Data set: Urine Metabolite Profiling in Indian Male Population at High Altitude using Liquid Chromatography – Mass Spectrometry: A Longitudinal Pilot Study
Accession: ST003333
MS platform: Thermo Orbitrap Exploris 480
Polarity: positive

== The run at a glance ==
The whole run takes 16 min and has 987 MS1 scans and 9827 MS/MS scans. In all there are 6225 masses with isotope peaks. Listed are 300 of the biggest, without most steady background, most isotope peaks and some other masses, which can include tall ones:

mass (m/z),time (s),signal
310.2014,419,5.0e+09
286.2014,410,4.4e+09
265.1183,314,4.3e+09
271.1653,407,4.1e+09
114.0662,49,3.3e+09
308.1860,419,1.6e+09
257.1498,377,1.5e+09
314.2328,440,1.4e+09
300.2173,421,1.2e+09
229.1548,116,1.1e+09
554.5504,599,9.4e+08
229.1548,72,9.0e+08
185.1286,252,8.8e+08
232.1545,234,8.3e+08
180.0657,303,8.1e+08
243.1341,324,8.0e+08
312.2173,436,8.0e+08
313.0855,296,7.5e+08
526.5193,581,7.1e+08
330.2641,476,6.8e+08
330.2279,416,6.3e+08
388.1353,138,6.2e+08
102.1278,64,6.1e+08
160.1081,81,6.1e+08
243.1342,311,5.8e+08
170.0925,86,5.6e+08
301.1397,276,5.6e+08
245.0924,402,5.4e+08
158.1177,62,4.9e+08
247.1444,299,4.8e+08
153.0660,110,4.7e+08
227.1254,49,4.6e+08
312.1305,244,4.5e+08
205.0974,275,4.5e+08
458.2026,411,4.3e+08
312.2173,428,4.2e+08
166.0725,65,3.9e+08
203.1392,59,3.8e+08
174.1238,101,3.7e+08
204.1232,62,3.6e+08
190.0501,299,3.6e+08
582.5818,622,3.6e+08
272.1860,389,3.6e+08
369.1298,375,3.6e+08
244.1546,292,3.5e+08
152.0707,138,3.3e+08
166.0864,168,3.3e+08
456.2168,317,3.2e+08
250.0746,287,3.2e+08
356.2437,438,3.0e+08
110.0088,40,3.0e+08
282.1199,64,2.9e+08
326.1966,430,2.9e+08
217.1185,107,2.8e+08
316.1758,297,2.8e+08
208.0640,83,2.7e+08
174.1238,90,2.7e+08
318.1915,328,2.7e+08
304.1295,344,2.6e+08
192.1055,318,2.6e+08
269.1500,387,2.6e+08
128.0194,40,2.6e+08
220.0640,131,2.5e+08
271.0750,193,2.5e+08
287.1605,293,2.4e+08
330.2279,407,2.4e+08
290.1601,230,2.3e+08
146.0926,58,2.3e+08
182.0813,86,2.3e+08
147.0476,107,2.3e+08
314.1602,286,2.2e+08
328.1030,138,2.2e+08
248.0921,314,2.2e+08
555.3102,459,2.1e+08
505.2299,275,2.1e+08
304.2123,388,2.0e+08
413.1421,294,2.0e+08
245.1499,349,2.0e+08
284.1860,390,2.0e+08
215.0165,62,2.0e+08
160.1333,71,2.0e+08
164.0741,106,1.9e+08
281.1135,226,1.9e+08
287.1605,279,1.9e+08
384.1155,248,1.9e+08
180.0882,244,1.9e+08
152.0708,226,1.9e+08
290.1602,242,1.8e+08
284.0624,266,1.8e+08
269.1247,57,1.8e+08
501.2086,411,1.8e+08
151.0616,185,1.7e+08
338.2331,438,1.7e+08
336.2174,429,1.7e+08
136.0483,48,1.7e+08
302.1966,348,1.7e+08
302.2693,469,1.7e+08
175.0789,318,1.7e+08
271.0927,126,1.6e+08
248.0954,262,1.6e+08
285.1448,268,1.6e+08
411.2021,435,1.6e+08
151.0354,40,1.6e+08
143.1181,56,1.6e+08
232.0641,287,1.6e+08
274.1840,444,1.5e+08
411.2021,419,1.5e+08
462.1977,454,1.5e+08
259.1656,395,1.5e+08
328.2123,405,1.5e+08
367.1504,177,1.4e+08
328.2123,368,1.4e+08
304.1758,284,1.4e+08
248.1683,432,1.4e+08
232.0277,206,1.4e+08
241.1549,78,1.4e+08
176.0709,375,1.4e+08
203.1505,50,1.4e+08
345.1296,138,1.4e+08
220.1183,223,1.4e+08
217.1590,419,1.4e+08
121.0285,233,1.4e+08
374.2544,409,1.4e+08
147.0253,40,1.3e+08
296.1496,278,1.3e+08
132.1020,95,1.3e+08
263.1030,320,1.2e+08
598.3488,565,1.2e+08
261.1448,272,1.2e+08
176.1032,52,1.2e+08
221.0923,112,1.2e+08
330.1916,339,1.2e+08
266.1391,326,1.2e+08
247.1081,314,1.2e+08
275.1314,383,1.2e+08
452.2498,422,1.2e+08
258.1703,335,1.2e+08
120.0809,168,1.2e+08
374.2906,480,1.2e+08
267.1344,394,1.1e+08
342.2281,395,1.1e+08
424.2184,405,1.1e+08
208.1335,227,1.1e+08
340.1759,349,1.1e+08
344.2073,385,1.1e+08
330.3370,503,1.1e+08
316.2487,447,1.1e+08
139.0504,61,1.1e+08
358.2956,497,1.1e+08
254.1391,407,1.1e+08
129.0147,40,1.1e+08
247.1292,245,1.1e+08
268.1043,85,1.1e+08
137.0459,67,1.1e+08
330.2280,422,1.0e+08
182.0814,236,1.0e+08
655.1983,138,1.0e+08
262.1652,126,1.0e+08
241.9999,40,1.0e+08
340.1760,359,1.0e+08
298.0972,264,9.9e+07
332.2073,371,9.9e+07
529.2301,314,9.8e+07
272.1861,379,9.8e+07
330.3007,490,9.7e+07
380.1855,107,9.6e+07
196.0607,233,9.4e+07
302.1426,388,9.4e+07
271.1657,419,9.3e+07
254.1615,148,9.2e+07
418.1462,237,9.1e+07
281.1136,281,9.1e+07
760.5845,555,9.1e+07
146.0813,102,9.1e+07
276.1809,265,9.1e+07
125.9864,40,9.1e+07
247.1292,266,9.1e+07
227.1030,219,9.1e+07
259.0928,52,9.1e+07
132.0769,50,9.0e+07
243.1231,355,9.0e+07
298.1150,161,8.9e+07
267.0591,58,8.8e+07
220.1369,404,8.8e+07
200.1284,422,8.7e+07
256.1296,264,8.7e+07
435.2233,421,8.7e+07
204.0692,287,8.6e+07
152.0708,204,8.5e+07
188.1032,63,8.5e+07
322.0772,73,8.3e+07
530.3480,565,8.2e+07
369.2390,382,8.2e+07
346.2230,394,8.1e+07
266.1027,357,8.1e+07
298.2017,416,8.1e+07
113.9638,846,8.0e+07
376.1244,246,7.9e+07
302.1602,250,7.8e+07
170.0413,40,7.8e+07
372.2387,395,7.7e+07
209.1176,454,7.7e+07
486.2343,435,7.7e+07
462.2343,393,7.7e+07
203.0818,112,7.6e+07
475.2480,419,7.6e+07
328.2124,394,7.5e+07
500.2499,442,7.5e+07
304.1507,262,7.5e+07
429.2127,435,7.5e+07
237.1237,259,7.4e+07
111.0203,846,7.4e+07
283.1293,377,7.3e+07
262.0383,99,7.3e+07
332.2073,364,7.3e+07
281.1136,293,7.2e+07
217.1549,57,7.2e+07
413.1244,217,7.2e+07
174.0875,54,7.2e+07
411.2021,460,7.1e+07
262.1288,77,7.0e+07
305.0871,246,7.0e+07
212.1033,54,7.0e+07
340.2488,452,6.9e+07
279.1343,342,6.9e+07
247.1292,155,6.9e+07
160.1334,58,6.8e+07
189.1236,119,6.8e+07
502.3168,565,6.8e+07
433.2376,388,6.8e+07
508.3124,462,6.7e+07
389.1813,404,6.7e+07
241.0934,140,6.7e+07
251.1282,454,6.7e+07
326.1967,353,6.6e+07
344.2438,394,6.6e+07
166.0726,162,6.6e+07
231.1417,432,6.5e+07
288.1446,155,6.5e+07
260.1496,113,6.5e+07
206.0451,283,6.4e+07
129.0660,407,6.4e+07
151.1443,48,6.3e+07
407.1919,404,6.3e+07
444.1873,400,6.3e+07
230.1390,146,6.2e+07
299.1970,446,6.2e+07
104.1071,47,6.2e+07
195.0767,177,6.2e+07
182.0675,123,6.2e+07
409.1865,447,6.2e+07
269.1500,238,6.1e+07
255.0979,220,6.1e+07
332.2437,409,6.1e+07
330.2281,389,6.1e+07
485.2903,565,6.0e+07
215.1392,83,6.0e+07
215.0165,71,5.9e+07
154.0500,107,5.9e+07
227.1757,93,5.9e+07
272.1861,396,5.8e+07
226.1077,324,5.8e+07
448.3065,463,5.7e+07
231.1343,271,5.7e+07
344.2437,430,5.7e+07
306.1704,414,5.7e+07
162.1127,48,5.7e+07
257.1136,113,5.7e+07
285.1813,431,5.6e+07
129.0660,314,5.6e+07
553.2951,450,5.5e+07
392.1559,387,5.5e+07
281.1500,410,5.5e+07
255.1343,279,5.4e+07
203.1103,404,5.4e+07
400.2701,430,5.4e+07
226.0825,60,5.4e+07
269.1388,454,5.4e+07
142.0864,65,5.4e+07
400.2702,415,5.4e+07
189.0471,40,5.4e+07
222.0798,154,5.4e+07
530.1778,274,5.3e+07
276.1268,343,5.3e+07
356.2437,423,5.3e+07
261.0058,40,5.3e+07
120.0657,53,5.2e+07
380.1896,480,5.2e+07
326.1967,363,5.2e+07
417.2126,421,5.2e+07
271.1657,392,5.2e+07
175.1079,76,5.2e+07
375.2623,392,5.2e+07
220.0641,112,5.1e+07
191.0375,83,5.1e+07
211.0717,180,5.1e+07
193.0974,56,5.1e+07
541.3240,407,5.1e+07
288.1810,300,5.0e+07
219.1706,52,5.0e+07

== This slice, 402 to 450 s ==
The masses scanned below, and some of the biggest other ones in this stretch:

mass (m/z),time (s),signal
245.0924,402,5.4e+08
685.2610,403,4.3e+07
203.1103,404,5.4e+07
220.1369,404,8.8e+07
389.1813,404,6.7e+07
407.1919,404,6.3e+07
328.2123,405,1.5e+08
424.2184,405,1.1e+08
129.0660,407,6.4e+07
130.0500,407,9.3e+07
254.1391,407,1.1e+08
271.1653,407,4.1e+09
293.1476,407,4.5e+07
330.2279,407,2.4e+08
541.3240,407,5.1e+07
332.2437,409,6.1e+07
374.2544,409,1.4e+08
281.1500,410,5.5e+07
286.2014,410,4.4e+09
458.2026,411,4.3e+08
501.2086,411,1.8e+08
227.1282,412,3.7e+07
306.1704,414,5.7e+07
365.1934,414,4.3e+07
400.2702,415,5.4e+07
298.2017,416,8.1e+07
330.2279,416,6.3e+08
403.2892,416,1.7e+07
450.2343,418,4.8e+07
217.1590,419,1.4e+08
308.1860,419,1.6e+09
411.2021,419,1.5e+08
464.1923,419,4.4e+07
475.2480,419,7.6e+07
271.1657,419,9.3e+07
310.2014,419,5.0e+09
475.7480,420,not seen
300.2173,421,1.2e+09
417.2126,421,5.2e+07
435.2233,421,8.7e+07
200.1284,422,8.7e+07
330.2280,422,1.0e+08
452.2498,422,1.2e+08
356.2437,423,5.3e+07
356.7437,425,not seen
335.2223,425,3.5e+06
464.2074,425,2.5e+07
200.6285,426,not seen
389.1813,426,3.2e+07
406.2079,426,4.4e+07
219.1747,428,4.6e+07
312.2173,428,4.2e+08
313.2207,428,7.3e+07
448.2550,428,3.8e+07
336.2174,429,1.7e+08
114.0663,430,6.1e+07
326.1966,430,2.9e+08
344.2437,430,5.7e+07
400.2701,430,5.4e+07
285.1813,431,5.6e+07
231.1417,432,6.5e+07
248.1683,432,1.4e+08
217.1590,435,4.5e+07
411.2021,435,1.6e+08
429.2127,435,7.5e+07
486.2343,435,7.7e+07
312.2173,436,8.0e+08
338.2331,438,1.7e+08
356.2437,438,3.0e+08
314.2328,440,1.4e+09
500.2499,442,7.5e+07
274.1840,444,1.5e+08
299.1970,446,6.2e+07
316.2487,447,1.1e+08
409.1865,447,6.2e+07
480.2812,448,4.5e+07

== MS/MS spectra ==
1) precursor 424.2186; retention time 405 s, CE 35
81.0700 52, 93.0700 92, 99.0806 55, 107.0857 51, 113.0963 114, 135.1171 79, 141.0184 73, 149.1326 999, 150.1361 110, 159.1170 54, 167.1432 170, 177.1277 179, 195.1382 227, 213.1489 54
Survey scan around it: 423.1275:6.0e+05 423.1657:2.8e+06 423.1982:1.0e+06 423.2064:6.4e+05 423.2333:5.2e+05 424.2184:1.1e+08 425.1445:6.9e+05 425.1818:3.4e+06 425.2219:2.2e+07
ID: Likely formula C18H30O10 ([M+NH4]+, ion C18H34NO10+).
Peak assignments: 81.0700 = C6H9+; 93.0700 = C7H9+; 99.0806 = C6H11O+; 107.0857 = C8H11+; 113.0963 = C7H13O+; 135.1171 = C10H15+; 141.0184 = C6H5O4+; 149.1326 = C11H17+; 159.1170 = C12H15+; 167.1432 = C11H19O+; 177.1277 = C12H17O+; 195.1382 = C12H19O2+; 213.1489 = C12H21O3+

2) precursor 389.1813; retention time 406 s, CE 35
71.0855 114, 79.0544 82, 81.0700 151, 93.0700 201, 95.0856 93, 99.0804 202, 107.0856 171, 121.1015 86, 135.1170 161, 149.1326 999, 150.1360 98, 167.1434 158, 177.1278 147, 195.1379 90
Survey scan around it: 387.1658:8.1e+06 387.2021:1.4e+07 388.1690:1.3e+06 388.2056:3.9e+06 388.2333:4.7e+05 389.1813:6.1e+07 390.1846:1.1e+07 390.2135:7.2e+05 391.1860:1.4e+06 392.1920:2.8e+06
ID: Elutes with scan 1, and the two masses fit one molecule, C18H30O10, as [M+NH4]+ there and [M+H-H2O]+ here. That would make the ion C18H29O9+.
Peak assignments: 71.0855 = C5H11+; 79.0544 = C6H7+; 81.0700 = C6H9+; 93.0700 = C7H9+; 95.0856 = C7H11+; 99.0804 = C6H11O+; 107.0856 = C8H11+; 121.1015 = C9H13+; 135.1170 = C10H15+; 149.1326 = C11H17+; 167.1434 = C11H19O+; 177.1278 = C12H17O+; 195.1379 = C12H19O2+

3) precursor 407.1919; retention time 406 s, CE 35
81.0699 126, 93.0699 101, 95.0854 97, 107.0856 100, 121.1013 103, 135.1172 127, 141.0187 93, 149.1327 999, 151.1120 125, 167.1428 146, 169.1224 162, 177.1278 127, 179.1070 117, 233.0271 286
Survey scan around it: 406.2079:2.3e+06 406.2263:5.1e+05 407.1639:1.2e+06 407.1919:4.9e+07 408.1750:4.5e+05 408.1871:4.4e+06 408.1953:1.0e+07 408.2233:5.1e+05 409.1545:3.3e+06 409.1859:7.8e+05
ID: Likely formula C18H30O10 ([M+H]+, ion C18H31O10+).
Peak assignments: 81.0699 = C6H9+; 93.0699 = C7H9+; 95.0854 = C7H11+; 107.0856 = C8H11+; 121.1013 = C9H13+; 135.1172 = C10H15+; 141.0187 = C6H5O4+; 149.1327 = C11H17+; 151.1120 = C10H15O+; 167.1428 = C11H19O+; 169.1224 = C10H17O2+; 177.1278 = C12H17O+; 179.1070 = C11H15O2+

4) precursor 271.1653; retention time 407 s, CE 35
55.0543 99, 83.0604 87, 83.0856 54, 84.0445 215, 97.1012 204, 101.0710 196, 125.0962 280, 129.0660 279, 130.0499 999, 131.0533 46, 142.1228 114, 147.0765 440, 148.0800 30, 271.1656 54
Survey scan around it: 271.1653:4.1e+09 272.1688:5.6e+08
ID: Likely formula C13H22N2O4 ([M+H]+, ion C13H23N2O4+).
Peak assignments: 55.0543 = C4H7+; 83.0604 = C4H7N2+; 83.0856 = C6H11+; 84.0445 = C4H6NO+; 97.1012 = C7H13+; 101.0710 = C4H9N2O+; 125.0962 = C8H13O+; 129.0660 = C5H9N2O2+; 130.0499 = C5H8NO3+; 142.1228 = C8H16NO+; 147.0765 = C5H11N2O3+; 271.1656 = C13H23N2O4+ (precursor)

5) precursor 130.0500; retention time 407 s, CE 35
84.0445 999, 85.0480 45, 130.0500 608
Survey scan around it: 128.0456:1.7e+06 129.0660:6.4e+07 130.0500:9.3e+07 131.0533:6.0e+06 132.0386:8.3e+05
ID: Composition C5H8NO3+; not identified further. Possibly formed in the source.
Peak assignments: 84.0445 = C4H6NO+; 130.0500 = C5H8NO3+ (precursor)

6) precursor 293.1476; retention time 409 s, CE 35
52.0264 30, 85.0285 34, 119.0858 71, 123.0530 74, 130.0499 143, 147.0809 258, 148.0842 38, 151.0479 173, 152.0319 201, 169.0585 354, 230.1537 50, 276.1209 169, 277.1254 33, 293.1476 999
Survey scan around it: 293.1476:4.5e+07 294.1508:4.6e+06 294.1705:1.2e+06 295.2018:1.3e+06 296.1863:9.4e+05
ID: Comes out with scan 4, and the two masses fit one molecule, C13H22N2O4, as [M+H]+ there and [M+Na]+ here. That would make the ion C13H22N2NaO4+.
Peak assignments: 85.0285 = C4H5O2+; 119.0858 = C9H11+; 123.0530 = C4H8N2NaO+; 130.0499 = C5H8NO3+; 147.0809 = C10H11O+; 151.0479 = C5H8N2NaO2+; 152.0319 = C5H7NNaO3+; 169.0585 = C5H10N2NaO3+; 276.1209 = C13H19NNaO4+; 293.1476 = C13H22N2NaO4+ (precursor)

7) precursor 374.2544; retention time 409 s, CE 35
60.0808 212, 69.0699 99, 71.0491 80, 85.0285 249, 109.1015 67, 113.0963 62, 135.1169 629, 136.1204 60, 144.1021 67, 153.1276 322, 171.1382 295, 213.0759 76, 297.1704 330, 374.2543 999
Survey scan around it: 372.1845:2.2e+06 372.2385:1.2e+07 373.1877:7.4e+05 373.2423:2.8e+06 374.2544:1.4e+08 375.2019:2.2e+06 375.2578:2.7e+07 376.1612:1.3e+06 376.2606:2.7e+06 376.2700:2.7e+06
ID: Likely formula C19H35NO6 ([M+H]+, ion C19H36NO6+).
Peak assignments: 60.0808 = C3H10N+; 69.0699 = C5H9+; 71.0491 = C4H7O+; 85.0285 = C4H5O2+; 109.1015 = C8H13+; 113.0963 = C7H13O+; 135.1169 = C10H15+; 144.1021 = C7H14NO2+; 153.1276 = C10H17O+; 171.1382 = C10H19O2+; 297.1704 = C16H25O5+; 374.2543 = C19H36NO6+ (precursor)
Chance of each structure for C19H35NO6 [M+H]+: CCCCCC(O)C1CCC(CC(=O)OC(CC(=O)[O-])C[N+](C)(C)C)O1 (in silico): 12%; not listed: 88%

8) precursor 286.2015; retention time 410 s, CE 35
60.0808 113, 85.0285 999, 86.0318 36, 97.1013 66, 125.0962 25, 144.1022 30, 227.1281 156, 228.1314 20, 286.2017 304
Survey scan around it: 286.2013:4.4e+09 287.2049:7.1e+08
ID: Composition C15H28NO4+; not identified further.
Peak assignments: 60.0808 = C3H10N+; 85.0285 = C4H5O2+; 97.1013 = C7H13+; 227.1281 = C12H19O4+; 286.2017 = C15H28NO4+ (precursor)

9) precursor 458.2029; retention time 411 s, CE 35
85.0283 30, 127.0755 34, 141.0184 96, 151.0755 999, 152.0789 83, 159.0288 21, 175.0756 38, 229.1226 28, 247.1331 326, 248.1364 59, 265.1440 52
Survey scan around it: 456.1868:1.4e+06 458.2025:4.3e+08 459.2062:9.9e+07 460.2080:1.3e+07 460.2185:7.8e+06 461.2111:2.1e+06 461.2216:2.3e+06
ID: Likely formula C21H28O10 ([M+NH4]+, ion C21H32NO10+).
Peak assignments: 141.0184 = C6H5O4+; 151.0755 = C9H11O2+; 247.1331 = C15H19O3+; 265.1440 = C15H21O4+
Chance of each structure for C21H28O10 [M+NH4]+: gamma-CEHC glucuronide, Cc1c(OC2OC(C(=O)O)C(O)C(O)C2O)cc2c(c1C)OC(C)(CCC(=O)O)CC2: 45%; not listed: 55%

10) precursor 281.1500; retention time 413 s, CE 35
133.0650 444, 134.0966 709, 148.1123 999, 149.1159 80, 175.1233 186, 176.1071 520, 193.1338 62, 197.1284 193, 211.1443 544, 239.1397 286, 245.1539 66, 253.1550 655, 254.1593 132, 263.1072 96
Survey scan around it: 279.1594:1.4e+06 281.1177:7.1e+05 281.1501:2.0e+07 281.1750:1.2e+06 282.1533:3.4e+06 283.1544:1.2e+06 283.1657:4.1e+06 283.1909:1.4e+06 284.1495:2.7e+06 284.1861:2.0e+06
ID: Tentative composition C14H21N2O4+.
Peak assignments: 133.0650 = C9H9O+; 134.0966 = C9H12N+; 148.1123 = C10H14N+; 175.1233 = C11H15N2+; 176.1071 = C11H14NO+; 193.1338 = C11H17N2O+; 197.1284 = C10H17N2O2+; 211.1443 = C11H19N2O2+; 239.1397 = C12H19N2O3+; 253.1550 = C13H21N2O3+

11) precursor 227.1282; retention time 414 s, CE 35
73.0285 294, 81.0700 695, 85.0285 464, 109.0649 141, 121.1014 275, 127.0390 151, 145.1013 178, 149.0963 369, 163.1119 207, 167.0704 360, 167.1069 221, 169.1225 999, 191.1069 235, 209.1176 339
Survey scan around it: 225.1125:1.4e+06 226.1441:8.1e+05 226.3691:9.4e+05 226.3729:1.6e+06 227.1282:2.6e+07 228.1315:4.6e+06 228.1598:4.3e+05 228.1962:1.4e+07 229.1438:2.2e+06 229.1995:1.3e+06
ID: Composition C12H19O4+; not identified further.
Peak assignments: 73.0285 = C3H5O2+; 81.0700 = C6H9+; 85.0285 = C4H5O2+; 109.0649 = C7H9O+; 121.1014 = C9H13+; 127.0390 = C6H7O3+; 145.1013 = C11H13+; 149.0963 = C10H13O+; 163.1119 = C11H15O+; 167.0704 = C9H11O3+; 167.1069 = C10H15O2+; 169.1225 = C10H17O2+; 191.1069 = C12H15O2+; 209.1176 = C12H17O3+

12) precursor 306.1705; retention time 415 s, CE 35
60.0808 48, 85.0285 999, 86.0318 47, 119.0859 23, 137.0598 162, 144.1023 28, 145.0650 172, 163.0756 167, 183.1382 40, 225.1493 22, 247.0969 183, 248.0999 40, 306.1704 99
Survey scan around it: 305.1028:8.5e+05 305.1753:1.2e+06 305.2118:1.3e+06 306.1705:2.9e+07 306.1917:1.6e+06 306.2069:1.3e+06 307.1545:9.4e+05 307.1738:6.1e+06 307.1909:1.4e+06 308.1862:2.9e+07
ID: Composition C17H24NO4+; not identified further.
Peak assignments: 60.0808 = C3H10N+; 85.0285 = C4H5O2+; 137.0598 = C8H9O2+; 145.0650 = C10H9O+; 163.0756 = C10H11O2+; 247.0969 = C14H15O4+; 306.1704 = C17H24NO4+ (precursor)

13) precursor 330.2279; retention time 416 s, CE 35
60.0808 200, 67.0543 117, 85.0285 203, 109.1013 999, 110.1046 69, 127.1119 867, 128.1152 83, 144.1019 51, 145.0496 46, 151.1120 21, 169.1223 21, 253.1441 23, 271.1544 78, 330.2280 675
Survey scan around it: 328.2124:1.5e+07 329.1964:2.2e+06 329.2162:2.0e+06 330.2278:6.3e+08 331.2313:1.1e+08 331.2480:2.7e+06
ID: Likely formula C17H31NO5 ([M+H]+, ion C17H32NO5+).
Peak assignments: 60.0808 = C3H10N+; 67.0543 = C5H7+; 85.0285 = C4H5O2+; 109.1013 = C8H13+; 127.1119 = C8H15O+; 144.1019 = C7H14NO2+; 145.0496 = C6H9O4+; 271.1544 = C14H23O5+; 330.2280 = C17H32NO5+ (precursor)

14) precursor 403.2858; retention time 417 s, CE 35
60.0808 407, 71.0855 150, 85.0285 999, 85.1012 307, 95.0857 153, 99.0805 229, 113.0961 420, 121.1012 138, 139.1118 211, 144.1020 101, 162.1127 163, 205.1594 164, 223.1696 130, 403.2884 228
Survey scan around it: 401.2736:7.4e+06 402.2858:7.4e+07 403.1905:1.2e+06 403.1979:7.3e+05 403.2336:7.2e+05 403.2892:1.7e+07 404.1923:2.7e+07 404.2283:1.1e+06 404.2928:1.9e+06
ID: Fragments with one fitting formula: 162.1127 C7H16NO3+, 144.1020 C7H14NO2+, 139.1118 C9H15O+, 121.1012 C9H13+, 113.0961 C7H13O+, 99.0805 C6H11O+, 95.0857 C7H11+, 85.1012 C6H13+, 85.0285 C4H5O2+, 71.0855 C5H11+, 60.0808 C3H10N+.

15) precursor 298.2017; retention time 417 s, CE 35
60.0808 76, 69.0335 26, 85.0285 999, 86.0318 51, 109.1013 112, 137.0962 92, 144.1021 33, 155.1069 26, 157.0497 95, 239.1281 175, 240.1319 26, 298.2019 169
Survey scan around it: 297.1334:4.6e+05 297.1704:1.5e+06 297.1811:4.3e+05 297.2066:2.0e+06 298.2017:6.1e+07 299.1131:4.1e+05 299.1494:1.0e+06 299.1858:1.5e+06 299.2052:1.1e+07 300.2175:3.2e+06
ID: Level 3: CAR 9:2 | C16H27NO4 | [M+H]+.
Peak assignments: 60.0808 = C3H10N+; 85.0285 = C4H5O2+; 109.1013 = C8H13+; 137.0962 = C9H13O+; 157.0497 = C7H9O4+; 239.1281 = C13H19O4+; 298.2019 = C16H28NO4+ (precursor)

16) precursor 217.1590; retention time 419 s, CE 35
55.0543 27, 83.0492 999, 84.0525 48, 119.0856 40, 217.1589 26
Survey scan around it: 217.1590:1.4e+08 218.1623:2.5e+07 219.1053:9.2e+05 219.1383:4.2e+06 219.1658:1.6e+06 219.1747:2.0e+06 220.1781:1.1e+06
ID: Composition C15H21O+; not identified further.
Peak assignments: 83.0492 = C5H7O+; 217.1589 = C15H21O+ (precursor)

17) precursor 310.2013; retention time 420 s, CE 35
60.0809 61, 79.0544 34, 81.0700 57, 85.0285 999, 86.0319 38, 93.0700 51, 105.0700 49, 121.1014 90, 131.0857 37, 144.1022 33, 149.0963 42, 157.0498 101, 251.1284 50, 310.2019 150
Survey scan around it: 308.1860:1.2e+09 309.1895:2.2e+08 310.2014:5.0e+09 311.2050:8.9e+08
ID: Lipid: CAR 10:3 (C17H27NO4, [M+H]+). Double-bond position and branching are not determined.
Peak assignments: 60.0809 = C3H10N+; 81.0700 = C6H9+; 85.0285 = C4H5O2+; 93.0700 = C7H9+; 105.0700 = C8H9+; 121.1014 = C9H13+; 149.0963 = C10H13O+; 157.0498 = C7H9O4+; 251.1284 = C14H19O4+; 310.2019 = C17H28NO4+ (precursor)

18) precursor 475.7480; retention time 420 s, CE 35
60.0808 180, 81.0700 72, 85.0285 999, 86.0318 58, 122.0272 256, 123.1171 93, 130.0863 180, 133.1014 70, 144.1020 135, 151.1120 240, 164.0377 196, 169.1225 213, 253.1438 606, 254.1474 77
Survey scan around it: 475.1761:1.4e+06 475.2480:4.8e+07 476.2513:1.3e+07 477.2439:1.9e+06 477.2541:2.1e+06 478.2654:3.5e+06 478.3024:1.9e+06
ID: Fragments with one fitting formula: 169.1225 C10H17O2+, 151.1120 C10H15O+, 144.1020 C7H14NO2+, 133.1014 C10H13+, 130.0863 C6H12NO2+, 123.1171 C9H15+, 85.0285 C4H5O2+, 81.0700 C6H9+, 60.0808 C3H10N+.

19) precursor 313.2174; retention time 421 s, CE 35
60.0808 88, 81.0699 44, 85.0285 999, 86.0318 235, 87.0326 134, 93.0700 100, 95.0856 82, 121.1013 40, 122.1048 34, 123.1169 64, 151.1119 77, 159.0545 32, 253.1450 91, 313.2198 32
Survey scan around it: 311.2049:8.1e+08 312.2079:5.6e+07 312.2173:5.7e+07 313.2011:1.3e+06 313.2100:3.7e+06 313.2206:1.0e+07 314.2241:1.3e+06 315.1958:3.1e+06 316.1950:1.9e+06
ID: Fragments with one fitting formula: 151.1119 C10H15O+, 123.1169 C9H15+, 95.0856 C7H11+, 93.0700 C7H9+, 85.0285 C4H5O2+, 60.0808 C3H10N+.

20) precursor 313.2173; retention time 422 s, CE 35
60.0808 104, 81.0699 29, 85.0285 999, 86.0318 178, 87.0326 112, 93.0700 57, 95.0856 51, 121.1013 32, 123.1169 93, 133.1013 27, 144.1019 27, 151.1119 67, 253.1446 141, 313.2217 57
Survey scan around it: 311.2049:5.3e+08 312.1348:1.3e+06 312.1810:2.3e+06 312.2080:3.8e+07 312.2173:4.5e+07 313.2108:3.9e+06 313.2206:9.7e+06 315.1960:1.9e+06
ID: Fragments with one fitting formula: 151.1119 C10H15O+, 123.1169 C9H15+, 95.0856 C7H11+, 93.0700 C7H9+, 85.0285 C4H5O2+, 60.0808 C3H10N+.

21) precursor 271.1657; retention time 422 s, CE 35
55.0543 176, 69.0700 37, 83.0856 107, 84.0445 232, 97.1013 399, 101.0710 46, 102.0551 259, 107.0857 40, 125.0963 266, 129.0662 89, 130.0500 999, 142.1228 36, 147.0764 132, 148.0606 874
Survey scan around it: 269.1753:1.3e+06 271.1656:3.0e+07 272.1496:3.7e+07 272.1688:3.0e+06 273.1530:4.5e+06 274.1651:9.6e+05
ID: Likely formula C13H22N2O4 ([M+H]+, ion C13H23N2O4+).
Peak assignments: 55.0543 = C4H7+; 83.0856 = C6H11+; 84.0445 = C4H6NO+; 97.1013 = C7H13+; 101.0710 = C4H9N2O+; 102.0551 = C4H8NO2+; 107.0857 = C8H11+; 125.0963 = C8H13O+; 129.0662 = C5H9N2O2+; 130.0500 = C5H8NO3+; 147.0764 = C5H11N2O3+; 148.0606 = C5H10NO4+

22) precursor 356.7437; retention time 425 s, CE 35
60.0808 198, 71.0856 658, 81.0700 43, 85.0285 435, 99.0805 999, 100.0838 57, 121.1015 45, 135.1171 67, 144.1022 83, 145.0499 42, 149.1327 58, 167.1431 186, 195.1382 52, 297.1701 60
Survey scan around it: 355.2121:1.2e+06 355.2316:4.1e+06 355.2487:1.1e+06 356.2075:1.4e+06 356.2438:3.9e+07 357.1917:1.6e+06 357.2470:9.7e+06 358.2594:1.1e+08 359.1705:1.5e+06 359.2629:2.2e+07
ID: Fragments with one fitting formula: 149.1327 C11H17+, 144.1022 C7H14NO2+, 135.1171 C10H15+, 99.0805 C6H11O+, 85.0285 C4H5O2+, 71.0856 C5H11+, 60.0808 C3H10N+.

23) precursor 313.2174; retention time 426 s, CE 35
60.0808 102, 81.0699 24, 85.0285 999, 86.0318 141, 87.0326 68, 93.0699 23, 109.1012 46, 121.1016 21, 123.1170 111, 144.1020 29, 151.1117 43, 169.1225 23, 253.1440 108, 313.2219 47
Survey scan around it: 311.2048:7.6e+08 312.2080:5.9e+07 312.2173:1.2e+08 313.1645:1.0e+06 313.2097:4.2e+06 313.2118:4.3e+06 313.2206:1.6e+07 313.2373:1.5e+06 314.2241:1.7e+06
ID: Fragments with one fitting formula: 123.1170 C9H15+, 85.0285 C4H5O2+, 60.0808 C3H10N+.

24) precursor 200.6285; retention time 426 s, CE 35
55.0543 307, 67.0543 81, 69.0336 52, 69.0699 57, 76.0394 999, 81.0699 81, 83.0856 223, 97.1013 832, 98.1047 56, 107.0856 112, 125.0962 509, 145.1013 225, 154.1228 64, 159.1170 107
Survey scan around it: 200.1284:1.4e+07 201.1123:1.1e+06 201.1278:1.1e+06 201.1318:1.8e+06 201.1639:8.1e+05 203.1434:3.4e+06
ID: No confident match or formula.

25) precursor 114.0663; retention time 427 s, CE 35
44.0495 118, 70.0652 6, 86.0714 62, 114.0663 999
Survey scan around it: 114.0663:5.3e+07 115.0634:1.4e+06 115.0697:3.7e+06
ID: Likely formula C4H7N3O ([M+H]+, ion C4H8N3O+).
Peak assignments: 44.0495 = C2H6N+; 86.0714 = C3H8N3+; 114.0663 = C4H8N3O+ (precursor)
Chance of each structure for C4H7N3O [M+H]+: Creatinine, CN1CC(=O)NC1=N: 36%; not listed: 64%

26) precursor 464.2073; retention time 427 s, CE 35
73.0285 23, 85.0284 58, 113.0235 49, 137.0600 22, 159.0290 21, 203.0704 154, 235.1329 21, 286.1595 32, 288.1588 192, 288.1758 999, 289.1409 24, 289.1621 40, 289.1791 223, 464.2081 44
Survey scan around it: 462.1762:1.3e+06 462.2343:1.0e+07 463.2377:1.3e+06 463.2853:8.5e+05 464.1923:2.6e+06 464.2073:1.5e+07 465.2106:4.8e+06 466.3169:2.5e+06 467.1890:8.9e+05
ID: Tentative composition C27H30NO6+.
Peak assignments: 85.0284 = C4H5O2+; 113.0235 = C5H5O3+; 203.0704 = C12H11O3+; 288.1588 = C17H22NO3+; 288.1758 = C21H22N+; 464.2081 = C27H30NO6+ (precursor)

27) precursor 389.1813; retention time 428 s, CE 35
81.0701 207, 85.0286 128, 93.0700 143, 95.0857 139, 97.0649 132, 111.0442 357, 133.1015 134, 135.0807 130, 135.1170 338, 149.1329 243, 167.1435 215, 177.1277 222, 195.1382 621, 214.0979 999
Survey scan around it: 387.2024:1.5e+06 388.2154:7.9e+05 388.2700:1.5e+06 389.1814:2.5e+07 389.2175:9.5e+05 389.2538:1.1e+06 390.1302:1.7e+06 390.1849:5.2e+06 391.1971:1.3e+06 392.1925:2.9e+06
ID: Tentative composition C18H29O9+.
Peak assignments: 81.0701 = C6H9+; 85.0286 = C4H5O2+; 93.0700 = C7H9+; 95.0857 = C7H11+; 97.0649 = C6H9O+; 111.0442 = C6H7O2+; 133.1015 = C10H13+; 135.0807 = C9H11O+; 135.1170 = C10H15+; 149.1329 = C11H17+; 167.1435 = C11H19O+; 177.1277 = C12H17O+; 195.1382 = C12H19O2+

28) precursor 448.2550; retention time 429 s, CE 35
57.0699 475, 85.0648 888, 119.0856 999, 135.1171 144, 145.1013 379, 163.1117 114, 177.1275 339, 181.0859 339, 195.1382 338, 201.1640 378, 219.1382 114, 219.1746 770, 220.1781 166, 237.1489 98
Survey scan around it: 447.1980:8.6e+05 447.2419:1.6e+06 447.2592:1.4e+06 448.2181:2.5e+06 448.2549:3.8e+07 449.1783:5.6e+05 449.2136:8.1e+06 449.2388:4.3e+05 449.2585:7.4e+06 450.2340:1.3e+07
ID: Tentative composition C21H38NO9+.
Peak assignments: 57.0699 = C4H9+; 85.0648 = C5H9O+; 119.0856 = C9H11+; 135.1171 = C10H15+; 145.1013 = C11H13+; 163.1117 = C11H15O+; 177.1275 = C12H17O+; 181.0859 = C10H13O3+; 195.1382 = C12H19O2+; 201.1640 = C15H21+; 219.1382 = C14H19O2+; 219.1746 = C15H23O+; 237.1489 = C14H21O3+

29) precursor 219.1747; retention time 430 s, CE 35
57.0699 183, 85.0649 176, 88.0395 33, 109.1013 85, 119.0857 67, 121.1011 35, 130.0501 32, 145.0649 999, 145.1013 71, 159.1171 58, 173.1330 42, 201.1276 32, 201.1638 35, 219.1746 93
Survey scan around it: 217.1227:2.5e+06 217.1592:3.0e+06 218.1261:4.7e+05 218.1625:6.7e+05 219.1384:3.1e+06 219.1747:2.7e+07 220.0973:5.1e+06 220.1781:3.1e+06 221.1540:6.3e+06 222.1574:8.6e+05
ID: Appears at about the same time as scan 28, whose fragments include this mass, so it may be a piece formed before the scan. Going by this scan only: Composition C15H23O+; not identified further. Much of the strong signal is not assigned to this ion.

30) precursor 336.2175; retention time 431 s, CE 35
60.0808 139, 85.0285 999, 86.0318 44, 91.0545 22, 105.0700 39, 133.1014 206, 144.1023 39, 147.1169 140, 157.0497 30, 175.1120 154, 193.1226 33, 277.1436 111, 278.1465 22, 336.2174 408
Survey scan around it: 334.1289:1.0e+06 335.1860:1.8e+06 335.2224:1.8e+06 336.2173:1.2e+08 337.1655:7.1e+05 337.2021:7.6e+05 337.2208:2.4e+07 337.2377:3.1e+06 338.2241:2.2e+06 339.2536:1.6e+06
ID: A weak lead: CAR 12:4, C19H29NO4, [M+H]+.
Peak assignments: 60.0808 = C3H10N+; 85.0285 = C4H5O2+; 133.1014 = C10H13+; 147.1169 = C11H15+; 175.1120 = C12H15O+; 277.1436 = C16H21O4+; 336.2174 = C19H30NO4+ (precursor)

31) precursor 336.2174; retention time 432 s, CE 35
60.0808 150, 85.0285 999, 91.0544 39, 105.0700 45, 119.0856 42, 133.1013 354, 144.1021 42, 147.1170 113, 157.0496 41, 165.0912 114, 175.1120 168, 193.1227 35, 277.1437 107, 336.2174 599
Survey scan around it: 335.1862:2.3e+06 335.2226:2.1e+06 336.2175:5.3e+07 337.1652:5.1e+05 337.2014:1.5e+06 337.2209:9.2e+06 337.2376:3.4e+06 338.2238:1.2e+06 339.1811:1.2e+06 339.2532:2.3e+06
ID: A weak lead: CAR 12:4, C19H29NO4, [M+H]+.
Peak assignments: 60.0808 = C3H10N+; 85.0285 = C4H5O2+; 105.0700 = C8H9+; 119.0856 = C9H11+; 133.1013 = C10H13+; 144.1021 = C7H14NO2+; 147.1170 = C11H15+; 157.0496 = C7H9O4+; 165.0912 = C10H13O2+; 175.1120 = C12H15O+; 277.1437 = C16H21O4+; 336.2174 = C19H30NO4+ (precursor)

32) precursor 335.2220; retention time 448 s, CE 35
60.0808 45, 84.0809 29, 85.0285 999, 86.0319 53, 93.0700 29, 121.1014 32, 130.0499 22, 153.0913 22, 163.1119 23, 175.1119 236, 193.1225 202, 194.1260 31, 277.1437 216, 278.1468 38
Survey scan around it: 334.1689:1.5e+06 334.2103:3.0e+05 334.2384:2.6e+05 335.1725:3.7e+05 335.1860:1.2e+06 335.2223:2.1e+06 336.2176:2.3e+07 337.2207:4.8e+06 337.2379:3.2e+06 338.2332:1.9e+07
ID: Tentative composition C20H31O4+.
Peak assignments: 85.0285 = C4H5O2+; 175.1119 = C12H15O+; 193.1225 = C12H17O2+; 277.1437 = C16H21O4+

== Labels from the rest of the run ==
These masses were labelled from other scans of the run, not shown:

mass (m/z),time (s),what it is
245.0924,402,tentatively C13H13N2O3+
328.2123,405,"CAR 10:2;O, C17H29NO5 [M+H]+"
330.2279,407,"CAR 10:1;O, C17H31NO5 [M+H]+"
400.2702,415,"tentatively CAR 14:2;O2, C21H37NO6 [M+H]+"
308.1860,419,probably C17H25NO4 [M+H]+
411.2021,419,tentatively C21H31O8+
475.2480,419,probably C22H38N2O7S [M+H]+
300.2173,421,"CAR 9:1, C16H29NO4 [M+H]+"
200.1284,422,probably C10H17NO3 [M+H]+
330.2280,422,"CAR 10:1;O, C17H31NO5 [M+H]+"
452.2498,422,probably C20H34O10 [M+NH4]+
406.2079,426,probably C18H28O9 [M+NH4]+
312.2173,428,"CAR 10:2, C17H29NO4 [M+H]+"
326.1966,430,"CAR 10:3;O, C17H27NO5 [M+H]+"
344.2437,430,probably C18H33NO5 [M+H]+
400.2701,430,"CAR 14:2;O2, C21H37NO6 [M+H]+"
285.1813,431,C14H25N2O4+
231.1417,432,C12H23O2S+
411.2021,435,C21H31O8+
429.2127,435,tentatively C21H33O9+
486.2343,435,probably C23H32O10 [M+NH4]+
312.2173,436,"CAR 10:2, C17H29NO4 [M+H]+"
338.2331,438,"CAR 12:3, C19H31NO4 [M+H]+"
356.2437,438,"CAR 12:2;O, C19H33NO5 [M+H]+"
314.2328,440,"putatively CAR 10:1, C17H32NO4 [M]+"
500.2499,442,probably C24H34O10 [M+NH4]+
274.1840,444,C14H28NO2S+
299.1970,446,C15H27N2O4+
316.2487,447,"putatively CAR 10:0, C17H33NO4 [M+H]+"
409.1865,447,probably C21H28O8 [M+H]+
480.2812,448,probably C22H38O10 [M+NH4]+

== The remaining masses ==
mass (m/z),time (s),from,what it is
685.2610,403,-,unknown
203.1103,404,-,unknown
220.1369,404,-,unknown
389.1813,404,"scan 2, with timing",probably [M+H-H2O]+ of the molecule that gives 424.2184 (C18H30O10)
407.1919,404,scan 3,probably C18H30O10 [M+H]+
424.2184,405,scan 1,probably C18H30O10 [M+NH4]+
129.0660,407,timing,probably an in-source fragment of the molecule that gives 271.1653 (C13H22N2O4)
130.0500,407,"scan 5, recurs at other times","C5H8NO3+ (perhaps background, or a peak's tail)"
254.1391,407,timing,probably [M+H-NH3]+ of the molecule that gives 271.1653 (C13H22N2O4)
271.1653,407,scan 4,probably C13H22N2O4 [M+H]+
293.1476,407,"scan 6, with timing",probably [M+Na]+ of the molecule that gives 271.1653 (C13H22N2O4)
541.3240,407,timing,probably [2M+H]+ of the molecule that gives 271.1653 (C13H22N2O4)
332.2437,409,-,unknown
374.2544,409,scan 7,probably C19H35NO6 [M+H]+
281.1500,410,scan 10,tentatively C14H21N2O4+
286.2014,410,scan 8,C15H28NO4+
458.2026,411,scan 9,probably C21H28O10 [M+NH4]+
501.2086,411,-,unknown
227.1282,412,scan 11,C12H19O4+
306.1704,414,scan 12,C17H24NO4+
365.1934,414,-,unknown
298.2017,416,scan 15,"CAR 9:2, C16H27NO4 [M+H]+"
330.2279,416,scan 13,probably C17H31NO5 [M+H]+
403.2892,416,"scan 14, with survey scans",probably an isotope peak of 402.2858
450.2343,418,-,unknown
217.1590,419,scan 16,C15H21O+
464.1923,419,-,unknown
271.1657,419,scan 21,probably C13H22N2O4 [M+H]+
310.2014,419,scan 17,"CAR 10:3, C17H27NO4 [M+H]+"
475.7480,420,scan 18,unknown
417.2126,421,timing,probably [M+H-H2O]+ of the molecule that gives 452.2498 (C20H34O10)
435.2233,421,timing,probably [M+H]+ of the molecule that gives 452.2498 (C20H34O10)
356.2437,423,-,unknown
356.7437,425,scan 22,unknown
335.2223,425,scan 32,tentatively C20H31O4+
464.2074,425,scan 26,tentatively C27H30NO6+
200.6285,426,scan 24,unknown
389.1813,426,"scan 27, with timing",probably [M+H]+ of the molecule that gives 406.2079 (C18H28O9)
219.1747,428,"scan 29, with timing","C15H23O+, probably an in-source fragment of the molecule that gives 448.2550 (tentatively C21H38NO9+)"
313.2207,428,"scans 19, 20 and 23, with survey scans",probably an isotope peak of 312.2173
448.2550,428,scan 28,tentatively C21H38NO9+
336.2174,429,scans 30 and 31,"tentatively CAR 12:4, C19H29NO4 [M+H]+"
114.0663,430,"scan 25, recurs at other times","probably C4H7N3O [M+H]+ (perhaps background, or a peak's tail)"
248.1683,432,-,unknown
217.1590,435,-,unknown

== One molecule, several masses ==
- At 405 s, 2 masses probably come from one molecule, C18H30O10: 424.2184 [M+NH4]+ and 389.1813 [M+H-H2O]+.
- At 407 s, 5 masses probably come from one molecule, C13H22N2O4: 271.1653 [M+H]+, 293.1476 [M+Na]+, 541.3240 [2M+H]+, 254.1391 [M+H-NH3]+ and 129.0660 fragment.
- At 422 s, 3 masses probably come from one molecule, C20H34O10: 452.2498 [M+NH4]+, 435.2233 [M+H]+ and 417.2126 [M+H-H2O]+.
- At 426 s, 2 masses probably come from one molecule, C18H28O9: 406.2079 [M+NH4]+ and 389.1813 [M+H]+.